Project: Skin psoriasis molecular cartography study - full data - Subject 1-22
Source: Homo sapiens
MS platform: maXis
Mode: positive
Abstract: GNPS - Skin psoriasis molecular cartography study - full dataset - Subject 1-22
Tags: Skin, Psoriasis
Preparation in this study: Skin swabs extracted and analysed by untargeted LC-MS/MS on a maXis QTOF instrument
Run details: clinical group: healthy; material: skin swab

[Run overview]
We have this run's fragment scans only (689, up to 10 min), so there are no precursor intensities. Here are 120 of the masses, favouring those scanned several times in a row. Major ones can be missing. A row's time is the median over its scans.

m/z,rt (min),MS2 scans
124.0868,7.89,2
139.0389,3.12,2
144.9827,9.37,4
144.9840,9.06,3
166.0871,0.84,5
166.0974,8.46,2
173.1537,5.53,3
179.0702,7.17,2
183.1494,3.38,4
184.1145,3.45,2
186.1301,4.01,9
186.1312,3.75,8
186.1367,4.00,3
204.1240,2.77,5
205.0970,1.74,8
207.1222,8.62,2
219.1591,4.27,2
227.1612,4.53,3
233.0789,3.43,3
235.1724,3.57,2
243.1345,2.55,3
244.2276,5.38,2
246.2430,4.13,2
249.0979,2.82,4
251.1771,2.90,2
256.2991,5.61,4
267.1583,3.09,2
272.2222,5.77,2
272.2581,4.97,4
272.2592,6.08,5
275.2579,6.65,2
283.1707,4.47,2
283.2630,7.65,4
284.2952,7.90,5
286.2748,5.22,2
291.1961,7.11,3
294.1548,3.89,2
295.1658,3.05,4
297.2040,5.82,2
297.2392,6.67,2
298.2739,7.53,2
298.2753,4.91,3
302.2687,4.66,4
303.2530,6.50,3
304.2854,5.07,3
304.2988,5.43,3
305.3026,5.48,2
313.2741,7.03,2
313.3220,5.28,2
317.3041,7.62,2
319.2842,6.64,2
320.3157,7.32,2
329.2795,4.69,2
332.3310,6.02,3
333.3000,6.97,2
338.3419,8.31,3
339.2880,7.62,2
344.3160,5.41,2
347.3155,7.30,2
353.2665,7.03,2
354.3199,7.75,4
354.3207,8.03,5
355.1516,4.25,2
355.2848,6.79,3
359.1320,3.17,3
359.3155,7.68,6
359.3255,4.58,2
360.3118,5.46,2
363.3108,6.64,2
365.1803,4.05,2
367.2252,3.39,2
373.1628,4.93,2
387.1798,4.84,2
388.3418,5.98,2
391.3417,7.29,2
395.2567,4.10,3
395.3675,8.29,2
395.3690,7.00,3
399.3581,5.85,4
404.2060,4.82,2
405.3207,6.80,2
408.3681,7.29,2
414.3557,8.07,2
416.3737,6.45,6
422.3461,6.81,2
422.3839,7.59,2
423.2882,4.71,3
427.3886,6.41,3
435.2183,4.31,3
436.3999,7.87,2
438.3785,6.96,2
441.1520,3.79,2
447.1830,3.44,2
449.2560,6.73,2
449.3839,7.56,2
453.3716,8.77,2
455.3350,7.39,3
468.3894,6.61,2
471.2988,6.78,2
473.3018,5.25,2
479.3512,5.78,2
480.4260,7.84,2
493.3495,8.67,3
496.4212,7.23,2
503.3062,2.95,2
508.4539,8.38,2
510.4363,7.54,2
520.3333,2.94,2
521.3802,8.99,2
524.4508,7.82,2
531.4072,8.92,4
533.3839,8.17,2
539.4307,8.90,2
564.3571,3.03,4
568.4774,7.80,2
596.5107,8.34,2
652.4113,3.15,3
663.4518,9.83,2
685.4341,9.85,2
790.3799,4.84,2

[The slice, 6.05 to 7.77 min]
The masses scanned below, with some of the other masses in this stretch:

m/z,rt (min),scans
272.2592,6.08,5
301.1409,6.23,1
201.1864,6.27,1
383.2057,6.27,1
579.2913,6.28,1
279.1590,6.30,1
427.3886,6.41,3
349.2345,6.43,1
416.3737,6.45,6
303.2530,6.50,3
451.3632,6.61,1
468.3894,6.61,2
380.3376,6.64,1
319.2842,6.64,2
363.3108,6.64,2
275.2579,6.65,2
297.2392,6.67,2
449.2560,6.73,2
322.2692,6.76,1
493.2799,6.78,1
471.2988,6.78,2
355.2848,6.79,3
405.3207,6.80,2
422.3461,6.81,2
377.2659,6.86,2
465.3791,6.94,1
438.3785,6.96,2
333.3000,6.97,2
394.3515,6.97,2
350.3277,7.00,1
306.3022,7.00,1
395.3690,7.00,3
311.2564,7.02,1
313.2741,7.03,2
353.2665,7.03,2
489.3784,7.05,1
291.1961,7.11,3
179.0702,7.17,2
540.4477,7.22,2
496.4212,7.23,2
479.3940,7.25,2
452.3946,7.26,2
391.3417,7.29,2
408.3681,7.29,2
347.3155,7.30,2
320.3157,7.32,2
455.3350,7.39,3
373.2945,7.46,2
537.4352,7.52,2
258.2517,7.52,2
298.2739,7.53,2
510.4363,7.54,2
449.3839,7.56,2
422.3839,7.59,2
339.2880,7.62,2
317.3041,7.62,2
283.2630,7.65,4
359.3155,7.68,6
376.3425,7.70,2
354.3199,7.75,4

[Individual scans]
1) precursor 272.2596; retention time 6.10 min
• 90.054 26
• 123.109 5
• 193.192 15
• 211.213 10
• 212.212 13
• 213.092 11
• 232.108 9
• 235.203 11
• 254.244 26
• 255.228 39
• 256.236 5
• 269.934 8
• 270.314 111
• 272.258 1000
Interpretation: Composition C16H34NO2+; not identified further. This scan alone may not settle the call.

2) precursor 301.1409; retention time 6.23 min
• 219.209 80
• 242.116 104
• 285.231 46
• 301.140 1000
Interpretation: Ion formula probably C16H22NaO4+. This scan alone may not settle the call.

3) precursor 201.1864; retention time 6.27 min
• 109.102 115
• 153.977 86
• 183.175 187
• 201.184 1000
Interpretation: C12H25O2+; most likely C12H24O2 as [M+H]+. No structure assigned. This scan alone may not settle the call. (p = 0.76).
Ranked candidates for C12H24O2 [M+H]+: 0.20 Decyl acetate, CCCCCCCCCCOC(C)=O; 0.08 Methyl undecanoate, CCCCCCCCCCC(=O)OC; 0.03 methyl 7,8-dimethylnonanoate, COC(=O)CCCCCC(C)C(C)C; 0.69 other
Peak assignments: m/z 109.102 C8H13+; m/z 183.175 C12H23O+ (H2O lost); m/z 201.184 C12H25O2+ precursor

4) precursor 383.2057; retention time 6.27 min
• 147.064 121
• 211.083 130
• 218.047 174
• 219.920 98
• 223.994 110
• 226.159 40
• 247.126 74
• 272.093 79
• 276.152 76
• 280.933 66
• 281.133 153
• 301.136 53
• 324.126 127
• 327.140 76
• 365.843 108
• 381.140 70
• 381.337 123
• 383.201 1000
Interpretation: Ion formula probably C18H32NaO7+. This scan alone may not settle the call.

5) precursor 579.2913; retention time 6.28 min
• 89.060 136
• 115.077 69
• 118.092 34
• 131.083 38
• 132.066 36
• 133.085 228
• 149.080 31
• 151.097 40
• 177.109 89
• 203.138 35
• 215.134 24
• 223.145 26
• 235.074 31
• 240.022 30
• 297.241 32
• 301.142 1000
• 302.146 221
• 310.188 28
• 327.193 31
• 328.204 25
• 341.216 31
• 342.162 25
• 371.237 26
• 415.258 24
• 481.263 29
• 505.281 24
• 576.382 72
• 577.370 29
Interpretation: Ion formula probably C32H44NaO8+. This scan alone may not settle the call. (p = 0.78)

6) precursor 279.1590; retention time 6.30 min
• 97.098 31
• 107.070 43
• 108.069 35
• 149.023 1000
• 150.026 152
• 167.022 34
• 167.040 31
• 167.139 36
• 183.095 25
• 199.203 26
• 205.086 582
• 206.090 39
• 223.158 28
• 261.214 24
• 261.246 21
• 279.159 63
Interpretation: C16H23O4+; most likely C16H22O4 as [M+H]+. No structure assigned. (p = 0.81). Likely class: Benzene and substituted derivatives. This scan alone may not settle the call.
Peak assignments: m/z 107.070 C4H11O3+ (C12H12O lost); m/z 149.023 C8H5O3+ (C8H18O lost); m/z 205.086 C12H13O3+ (C4H10O lost); m/z 279.159 C16H23O4+ precursor

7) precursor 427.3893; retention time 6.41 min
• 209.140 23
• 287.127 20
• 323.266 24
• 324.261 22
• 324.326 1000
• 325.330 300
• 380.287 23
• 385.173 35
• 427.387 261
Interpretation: Tentatively carboxymethyl-dimethyl-[3-(octadecanoylamino)propyl]azanium, CCCCCCCCCCCCCCCCCC(=O)NCCC[N+](C)(C)CC(=O)[O-] or a related isomer (C25H50N2O3, [M+H]+). (p = 0.68).
Peak assignments: m/z 324.326 C21H42NO+ (C4H9NO2 lost)

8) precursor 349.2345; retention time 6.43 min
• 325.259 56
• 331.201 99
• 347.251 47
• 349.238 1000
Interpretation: Ion formula probably C19H34NaO4+. Another ion of the same compound would help confirm this.

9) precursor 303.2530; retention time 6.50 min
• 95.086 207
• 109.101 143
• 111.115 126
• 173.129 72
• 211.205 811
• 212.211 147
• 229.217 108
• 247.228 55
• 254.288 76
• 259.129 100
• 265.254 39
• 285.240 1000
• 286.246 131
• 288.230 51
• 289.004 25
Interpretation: [M+H]+ of C17H34O4. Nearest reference: MG 14:0; the fit is partial. Branching and the place of the chain on the backbone are not determined. (monoacylglycerol).
Peak assignments: m/z 95.086 C7H11+; m/z 109.101 C8H13+; m/z 211.205 C14H27O+ (C3H8O3 lost); m/z 229.217 C14H29O2+ (C3H6O2 lost); m/z 247.228 C14H31O3+ (C3H4O lost); m/z 285.240 C17H33O3+ (H2O lost)

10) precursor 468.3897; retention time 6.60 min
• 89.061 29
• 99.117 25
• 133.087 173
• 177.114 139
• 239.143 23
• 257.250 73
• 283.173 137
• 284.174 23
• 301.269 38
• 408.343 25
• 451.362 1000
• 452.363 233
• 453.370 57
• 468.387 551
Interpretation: Tentatively Hexaethylene glycol monododecyl ether, CCCCCCCCCCCCOCCOCCOCCOCCOCCOCCO or a related isomer (C24H50O7, [M+NH4]+). (p = 0.70).
Peak assignments: m/z 283.173 C12H27O7+ (C12H27N lost); m/z 451.362 C24H51O7+ (NH3 lost); m/z 468.387 C24H54NO7+ precursor

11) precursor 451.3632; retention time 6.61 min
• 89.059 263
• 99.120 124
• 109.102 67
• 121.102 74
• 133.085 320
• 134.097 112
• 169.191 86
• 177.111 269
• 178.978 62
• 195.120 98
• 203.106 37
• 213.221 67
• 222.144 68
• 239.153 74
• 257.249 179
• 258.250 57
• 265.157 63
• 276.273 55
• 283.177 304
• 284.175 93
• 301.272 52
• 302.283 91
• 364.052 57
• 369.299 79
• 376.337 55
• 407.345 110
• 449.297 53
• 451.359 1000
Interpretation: Comes out with scan 10, and together they fit one molecule, C24H50O7, as [M+NH4]+ there and [M+H]+ here. That would make the ion C24H51O7+.
Ranked candidates for C24H50O7 [M+H]+: 0.46 Hexaethylene glycol monododecyl ether, CCCCCCCCCCCCOCCOCCOCCOCCOCCOCCO; 0.54 other
Peak assignments: m/z 109.102 C8H13+; m/z 213.221 C14H29O+; m/z 257.249 C16H33O2+ (C8H18O5 lost); m/z 283.177 C12H27O7+ (C12H24 lost); m/z 301.272 C18H37O3+ (C6H14O4 lost); m/z 369.299 C22H41O4+; m/z 451.359 C24H51O7+ precursor

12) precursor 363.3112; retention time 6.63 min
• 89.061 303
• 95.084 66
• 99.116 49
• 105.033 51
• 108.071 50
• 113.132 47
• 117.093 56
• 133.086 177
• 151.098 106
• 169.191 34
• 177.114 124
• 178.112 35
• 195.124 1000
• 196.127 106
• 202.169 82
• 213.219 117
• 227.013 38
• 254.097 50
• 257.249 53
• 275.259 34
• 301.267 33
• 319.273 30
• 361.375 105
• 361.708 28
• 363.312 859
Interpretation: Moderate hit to 3,6,9,12-Tetraoxatetracosan-1-ol, CCCCCCCCCCCCOCCOCCOCCOCCO; C20H42O5 as [M+H]+. The formula is firmer than the structure. Chain isomers are possible.
Peak assignments: m/z 151.098 C6H15O4+; m/z 195.124 C8H19O5+ (C12H24 lost); m/z 213.219 C14H29O+ (C6H14O4 lost); m/z 257.249 C16H33O2+ (C4H10O3 lost); m/z 363.312 C20H43O5+ precursor

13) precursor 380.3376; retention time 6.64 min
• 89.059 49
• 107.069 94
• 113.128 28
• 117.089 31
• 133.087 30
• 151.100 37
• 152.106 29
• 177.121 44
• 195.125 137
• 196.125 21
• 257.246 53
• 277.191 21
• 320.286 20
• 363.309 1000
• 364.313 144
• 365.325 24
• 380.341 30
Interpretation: Appears at about the same time as scan 12, and together they fit one molecule, C20H42O5, as [M+H]+ there and [M+NH4]+ here. Likely 3,6,9,12-Tetraoxatetracosan-1-ol, CCCCCCCCCCCCOCCOCCOCCOCCO or a close isomer (C20H42O5, [M+NH4]+). (p = 0.83). Likely class: Organooxygen compounds.
Peak assignments: m/z 107.069 C4H11O3+; m/z 363.309 C20H43O5+ (NH3 lost); m/z 380.341 C20H46NO5+ precursor

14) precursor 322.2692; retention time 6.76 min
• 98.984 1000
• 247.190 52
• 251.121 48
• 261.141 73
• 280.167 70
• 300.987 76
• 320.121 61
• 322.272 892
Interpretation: Ion formula probably C18H37NNaO2+. Another ion of the same compound would help confirm this.

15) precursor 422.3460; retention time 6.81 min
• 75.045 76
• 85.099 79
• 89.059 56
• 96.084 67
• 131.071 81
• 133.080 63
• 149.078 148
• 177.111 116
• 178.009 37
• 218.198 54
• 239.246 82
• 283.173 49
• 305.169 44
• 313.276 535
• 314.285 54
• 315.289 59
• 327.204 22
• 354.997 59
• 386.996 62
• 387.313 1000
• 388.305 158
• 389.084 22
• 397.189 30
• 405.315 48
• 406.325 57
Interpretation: Ion formula probably C22H48NO6+. (p = 0.56). Likely class: Glycerolipids.
Ranked candidates for C22H44O6 [M+NH4]+: 0.09 [3-(2,3-dihydroxypropoxy)-2-hydroxypropyl] hexadecanoate, CCCCCCCCCCCCCCCC(=O)OCC(O)COCC(O)CO; 0.03 CCCCCCCCCCCCCCCC(=O)OC(CO)COCC(O)CO (in silico); 0.88 other
Peak assignments: m/z 131.071 C6H11O3+; m/z 313.276 C19H37O3+; m/z 315.289 C19H39O3+ (C3H9NO3 lost); m/z 387.313 C22H43O5+ (H2O + NH3 lost); m/z 388.305 C21H42NO5+

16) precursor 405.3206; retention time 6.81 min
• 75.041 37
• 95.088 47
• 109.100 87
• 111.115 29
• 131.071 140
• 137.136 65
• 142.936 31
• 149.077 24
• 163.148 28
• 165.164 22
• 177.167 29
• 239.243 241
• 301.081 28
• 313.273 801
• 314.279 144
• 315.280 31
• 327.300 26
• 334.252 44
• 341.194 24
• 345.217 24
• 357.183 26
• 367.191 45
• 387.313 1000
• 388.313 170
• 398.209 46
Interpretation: C22H45O6+; most likely C22H44O6 as [M+H]+. No structure assigned. (p = 0.95). Likely class: Glycerolipids.
Ranked candidates for C22H44O6 [M+H]+: 0.45 [3-(2,3-dihydroxypropoxy)-2-hydroxypropyl] hexadecanoate, CCCCCCCCCCCCCCCC(=O)OCC(O)COCC(O)CO; 0.55 other
Peak assignments: m/z 109.100 C8H13+; m/z 131.071 C6H11O3+; m/z 313.273 C19H37O3+ (C3H8O3 lost); m/z 387.313 C22H43O5+ (H2O lost)

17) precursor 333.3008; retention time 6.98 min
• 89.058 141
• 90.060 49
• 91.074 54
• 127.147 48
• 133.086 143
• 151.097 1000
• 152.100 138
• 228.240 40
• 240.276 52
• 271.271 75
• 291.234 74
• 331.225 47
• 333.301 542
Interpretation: C19H41O4+; most likely C19H40O4 as [M+H]+. No structure assigned. (p = 0.96). Likely class: Organooxygen compounds.
Ranked candidates for C19H40O4 [M+H]+: 0.51 2-[2-(2-tridecoxyethoxy)ethoxy]ethanol, CCCCCCCCCCCCCOCCOCCOCCO; 0.05 2-[2-[2-(11-methyldodecoxy)ethoxy]ethoxy]ethanol, CC(C)CCCCCCCCCCOCCOCCOCCO; 0.44 other
Peak assignments: m/z 127.147 C9H19+; m/z 151.097 C6H15O4+ (C13H26 lost); m/z 333.301 C19H41O4+ precursor

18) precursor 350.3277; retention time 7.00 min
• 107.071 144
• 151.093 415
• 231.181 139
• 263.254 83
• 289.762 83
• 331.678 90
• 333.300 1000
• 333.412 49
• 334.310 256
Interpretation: Comes out with scan 17, and the two masses fit one molecule, C19H40O4, as [M+H]+ there and [M+NH4]+ here. Tentatively 2-[2-(2-tridecoxyethoxy)ethoxy]ethanol, CCCCCCCCCCCCCOCCOCCOCCO or a related isomer (C19H40O4, [M+NH4]+). This scan alone may not settle the call. (p = 0.60).
Peak assignments: m/z 107.071 C4H11O3+; m/z 333.300 C19H41O4+ (NH3 lost)

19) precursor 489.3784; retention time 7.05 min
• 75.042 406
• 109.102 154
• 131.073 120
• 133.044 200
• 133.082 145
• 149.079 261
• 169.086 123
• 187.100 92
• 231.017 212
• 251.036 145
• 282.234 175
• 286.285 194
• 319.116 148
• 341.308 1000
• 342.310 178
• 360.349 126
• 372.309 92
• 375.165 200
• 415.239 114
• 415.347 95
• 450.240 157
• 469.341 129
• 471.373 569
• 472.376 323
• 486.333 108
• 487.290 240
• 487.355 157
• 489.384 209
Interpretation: Ion formula probably C27H53O7+.

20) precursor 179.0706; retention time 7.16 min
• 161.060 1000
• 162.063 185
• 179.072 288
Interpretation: Composition C10H11O3+; not identified further. May be an in-source fragment. (p = 1.00).
Peak assignments: m/z 161.060 C10H9O2+ (H2O lost); m/z 179.072 C10H11O3+ precursor

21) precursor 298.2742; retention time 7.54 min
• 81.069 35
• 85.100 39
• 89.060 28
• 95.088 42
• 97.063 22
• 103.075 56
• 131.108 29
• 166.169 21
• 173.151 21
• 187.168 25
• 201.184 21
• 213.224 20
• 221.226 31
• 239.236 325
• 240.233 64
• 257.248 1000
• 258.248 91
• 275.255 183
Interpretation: Composition C18H36NO2+; not identified further. (p = 0.95).
Peak assignments: m/z 103.075 C5H11O2+ (C13H25N lost); m/z 239.236 C16H31O+ (C2H5NO lost); m/z 240.233 C15H30NO+ (C3H6O lost); m/z 257.248 C16H33O2+ (C2H3N lost)

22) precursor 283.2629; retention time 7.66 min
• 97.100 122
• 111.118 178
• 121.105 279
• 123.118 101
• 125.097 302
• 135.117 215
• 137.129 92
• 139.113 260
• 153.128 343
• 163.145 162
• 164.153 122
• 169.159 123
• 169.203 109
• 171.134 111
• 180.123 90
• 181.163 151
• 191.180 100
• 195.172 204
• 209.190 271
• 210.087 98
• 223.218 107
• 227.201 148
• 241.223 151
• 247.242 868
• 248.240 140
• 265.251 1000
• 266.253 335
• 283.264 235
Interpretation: Composition C18H35O2+; not identified further. (p = 1.00).
Peak assignments: m/z 111.118 C8H15+ (C10H20O2 lost); m/z 123.118 C9H15+ (C9H20O2 lost); m/z 125.097 C8H13O+ (C10H22O lost); m/z 135.117 C10H15+; m/z 139.113 C9H15O+ (C9H20O lost); m/z 153.128 C10H17O+ (C8H18O lost); m/z 169.159 C11H21O+ (C7H14O lost); m/z 209.190 C14H25O+ (C4H10O lost); m/z 227.201 C14H27O2+ (C4H8 lost); m/z 247.242 C18H31+ (2 H2O lost); m/z 265.251 C18H33O+ (H2O lost); m/z 283.264 C18H35O2+ precursor

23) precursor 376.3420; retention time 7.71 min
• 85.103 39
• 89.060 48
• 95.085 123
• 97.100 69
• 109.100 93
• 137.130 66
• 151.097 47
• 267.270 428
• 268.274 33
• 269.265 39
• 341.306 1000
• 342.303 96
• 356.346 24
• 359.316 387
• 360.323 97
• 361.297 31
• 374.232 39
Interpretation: Probably MG 18:0, C21H42O4, as [M+NH4]+. (p = 0.73).
Peak assignments: m/z 95.085 C7H11+; m/z 97.100 C7H13+; m/z 109.100 C8H13+; m/z 151.097 C6H15O4+; m/z 341.306 C21H41O3+ (H2O + NH3 lost); m/z 359.316 C21H43O4+ (NH3 lost)

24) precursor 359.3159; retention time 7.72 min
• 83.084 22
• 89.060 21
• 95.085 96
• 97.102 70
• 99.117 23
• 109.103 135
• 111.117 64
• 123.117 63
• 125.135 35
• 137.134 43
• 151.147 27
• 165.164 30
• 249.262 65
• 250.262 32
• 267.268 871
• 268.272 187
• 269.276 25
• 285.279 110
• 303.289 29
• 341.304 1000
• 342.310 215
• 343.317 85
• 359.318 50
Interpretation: Appears at about the same time as scan 23, and the two masses fit one molecule, C21H42O4, as [M+NH4]+ there and [M+H]+ here. That would make the ion C21H43O4+.
Peak assignments: m/z 95.085 C7H11+; m/z 97.102 C7H13+; m/z 111.117 C8H15+; m/z 123.117 C9H15+; m/z 267.268 C18H35O+ (C3H8O3 lost); m/z 285.279 C18H37O2+ (C3H6O2 lost); m/z 341.304 C21H41O3+ (H2O lost); m/z 359.318 C21H43O4+ precursor

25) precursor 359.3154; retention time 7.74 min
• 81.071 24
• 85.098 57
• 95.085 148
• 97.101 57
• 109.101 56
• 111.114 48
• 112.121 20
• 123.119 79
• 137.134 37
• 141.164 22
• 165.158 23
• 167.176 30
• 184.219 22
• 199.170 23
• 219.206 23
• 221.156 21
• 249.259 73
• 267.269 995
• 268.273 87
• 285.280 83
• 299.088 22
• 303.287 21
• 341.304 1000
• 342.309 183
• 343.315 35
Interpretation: Elutes with scan 23, and together they fit one molecule, C21H42O4, as [M+NH4]+ there and [M+H]+ here. So this ion is probably C21H43O4+.
Peak assignments: m/z 95.085 C7H11+; m/z 97.101 C7H13+; m/z 109.101 C8H13+; m/z 249.259 C18H33+; m/z 267.269 C18H35O+ (C3H8O3 lost); m/z 285.280 C18H37O2+ (C3H6O2 lost); m/z 341.304 C21H41O3+ (H2O lost)

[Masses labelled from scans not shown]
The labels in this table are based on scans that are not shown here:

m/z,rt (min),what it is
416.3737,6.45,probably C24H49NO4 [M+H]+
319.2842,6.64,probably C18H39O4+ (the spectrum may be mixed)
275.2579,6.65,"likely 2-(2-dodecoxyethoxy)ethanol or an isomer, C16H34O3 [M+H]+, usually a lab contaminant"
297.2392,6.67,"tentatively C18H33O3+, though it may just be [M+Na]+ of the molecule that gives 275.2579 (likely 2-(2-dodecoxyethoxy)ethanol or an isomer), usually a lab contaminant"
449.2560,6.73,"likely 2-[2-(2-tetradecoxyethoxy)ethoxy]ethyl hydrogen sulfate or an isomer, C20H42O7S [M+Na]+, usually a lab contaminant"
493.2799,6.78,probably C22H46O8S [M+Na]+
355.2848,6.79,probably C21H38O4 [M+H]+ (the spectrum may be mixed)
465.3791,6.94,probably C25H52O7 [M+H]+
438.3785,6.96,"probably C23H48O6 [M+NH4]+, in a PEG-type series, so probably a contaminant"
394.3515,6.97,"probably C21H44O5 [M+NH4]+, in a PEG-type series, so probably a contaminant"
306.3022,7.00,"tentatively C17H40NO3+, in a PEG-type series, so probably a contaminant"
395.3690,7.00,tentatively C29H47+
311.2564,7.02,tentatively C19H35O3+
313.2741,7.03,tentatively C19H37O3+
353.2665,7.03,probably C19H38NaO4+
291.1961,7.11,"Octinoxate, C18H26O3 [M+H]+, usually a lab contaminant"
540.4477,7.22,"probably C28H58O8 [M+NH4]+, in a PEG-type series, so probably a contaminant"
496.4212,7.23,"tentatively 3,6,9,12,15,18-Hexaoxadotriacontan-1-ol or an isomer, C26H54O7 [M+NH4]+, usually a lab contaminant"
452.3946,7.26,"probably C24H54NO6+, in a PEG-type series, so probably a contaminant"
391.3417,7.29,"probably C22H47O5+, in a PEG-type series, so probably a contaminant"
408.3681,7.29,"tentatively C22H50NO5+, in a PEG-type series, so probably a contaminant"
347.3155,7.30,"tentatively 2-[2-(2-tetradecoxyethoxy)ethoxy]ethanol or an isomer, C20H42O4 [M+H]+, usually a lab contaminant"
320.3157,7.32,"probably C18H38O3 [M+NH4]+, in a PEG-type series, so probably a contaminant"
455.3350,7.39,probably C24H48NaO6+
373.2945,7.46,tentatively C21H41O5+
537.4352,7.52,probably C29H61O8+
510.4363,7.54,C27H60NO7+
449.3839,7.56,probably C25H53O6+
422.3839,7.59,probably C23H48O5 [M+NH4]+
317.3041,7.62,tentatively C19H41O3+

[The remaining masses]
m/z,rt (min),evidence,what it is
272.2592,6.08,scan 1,probably C16H34NO2+
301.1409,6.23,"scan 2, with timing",probably [M+Na]+ of the molecule that gives 279.1590 (C16H22O4)
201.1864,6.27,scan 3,probably C12H24O2 [M+H]+
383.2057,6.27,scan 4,tentatively C18H32NaO7+
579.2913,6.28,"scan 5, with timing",probably [2M+Na]+ of the molecule that gives 279.1590 (C16H22O4)
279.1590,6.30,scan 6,probably C16H22O4 [M+H]+
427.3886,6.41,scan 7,"tentatively carboxymethyl-dimethyl-[3-(octadecanoylamino)propyl]azanium or an isomer, C25H50N2O3 [M+H]+, usually a lab contaminant"
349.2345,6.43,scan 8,tentatively C19H34NaO4+
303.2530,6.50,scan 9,"tentatively MG 14:0 or an isomer, C17H34O4 [M+H]+"
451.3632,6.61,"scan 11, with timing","probably [M+H]+ of the molecule that gives 468.3894 (tentatively Hexaethylene glycol monododecyl ether or an isomer), usually a lab contaminant"
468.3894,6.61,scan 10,"tentatively Hexaethylene glycol monododecyl ether or an isomer, C24H50O7 [M+NH4]+, usually a lab contaminant"
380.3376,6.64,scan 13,"likely 3,6,9,12-Tetraoxatetracosan-1-ol or an isomer, C20H42O5 [M+NH4]+, usually a lab contaminant"
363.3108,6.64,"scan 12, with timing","probably [M+H]+ of the molecule that gives 380.3376 (likely 3,6,9,12-Tetraoxatetracosan-1-ol or an isomer), usually a lab contaminant"
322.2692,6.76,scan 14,tentatively C18H37NNaO2+
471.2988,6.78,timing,probably [M+H]+ of the molecule that gives 493.2799 (C22H46O8S)
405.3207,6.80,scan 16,probably C22H44O6 [M+H]+
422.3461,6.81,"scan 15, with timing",probably [M+NH4]+ of the molecule that gives 405.3207 (C22H44O6)
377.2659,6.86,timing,probably [M+Na]+ of the molecule that gives 355.2848 (C21H38O4)
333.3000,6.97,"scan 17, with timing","probably [M+H]+ of the molecule that gives 350.3277 (tentatively 2-[2-(2-tridecoxyethoxy)ethoxy]ethanol or an isomer), usually a lab contaminant"
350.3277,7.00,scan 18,"tentatively 2-[2-(2-tridecoxyethoxy)ethoxy]ethanol or an isomer, C19H40O4 [M+NH4]+, usually a lab contaminant"
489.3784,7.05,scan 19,tentatively C27H53O7+
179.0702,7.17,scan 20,C10H11O3+
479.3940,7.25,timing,"probably [M+H]+ of the molecule that gives 496.4212 (tentatively 3,6,9,12,15,18-Hexaoxadotriacontan-1-ol or an isomer), usually a lab contaminant"
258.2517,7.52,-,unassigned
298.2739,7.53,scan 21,C18H36NO2+
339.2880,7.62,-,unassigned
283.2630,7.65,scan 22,C18H35O2+
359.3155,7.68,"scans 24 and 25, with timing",probably [M+H]+ of the molecule that gives 376.3425 (likely MG 18:0)
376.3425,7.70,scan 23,"likely MG 18:0, C21H42O4 [M+NH4]+"
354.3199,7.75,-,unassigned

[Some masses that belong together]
- At 6.30 min, 3 masses probably come from one molecule, C16H22O4: 279.1590 [M+H]+, 301.1409 [M+Na]+ and 579.2913 [2M+Na]+.
- At 6.61 min, 2 masses probably come from one molecule, tentatively Hexaethylene glycol monododecyl ether or an isomer (C24H50O7), usually a lab contaminant: 468.3894 [M+NH4]+ and 451.3632 [M+H]+.
- At 6.64 min, 2 masses probably come from one molecule, likely 3,6,9,12-Tetraoxatetracosan-1-ol or an isomer (C20H42O5), usually a lab contaminant: 380.3376 [M+NH4]+ and 363.3108 [M+H]+.
- At 6.78 min, 2 masses probably come from one molecule, C22H46O8S: 493.2799 [M+Na]+ and 471.2988 [M+H]+.
- At 6.79 min, 2 masses probably come from one molecule, C21H38O4: 355.2848 [M+H]+ and 377.2659 [M+Na]+.
- At 6.80 min, 2 masses probably come from one molecule, C22H44O6: 405.3207 [M+H]+ and 422.3461 [M+NH4]+.
- At 7.00 min, 2 masses probably come from one molecule, tentatively 2-[2-(2-tridecoxyethoxy)ethoxy]ethanol or an isomer (C19H40O4), usually a lab contaminant: 350.3277 [M+NH4]+ and 333.3000 [M+H]+.
- At 7.23 min, 2 masses probably come from one molecule, tentatively 3,6,9,12,15,18-Hexaoxadotriacontan-1-ol or an isomer (C26H54O7), usually a lab contaminant: 496.4212 [M+NH4]+ and 479.3940 [M+H]+.
- At 7.70 min, 2 masses probably come from one molecule, likely MG 18:0 (C21H42O4): 376.3425 [M+NH4]+ and 359.3155 [M+H]+.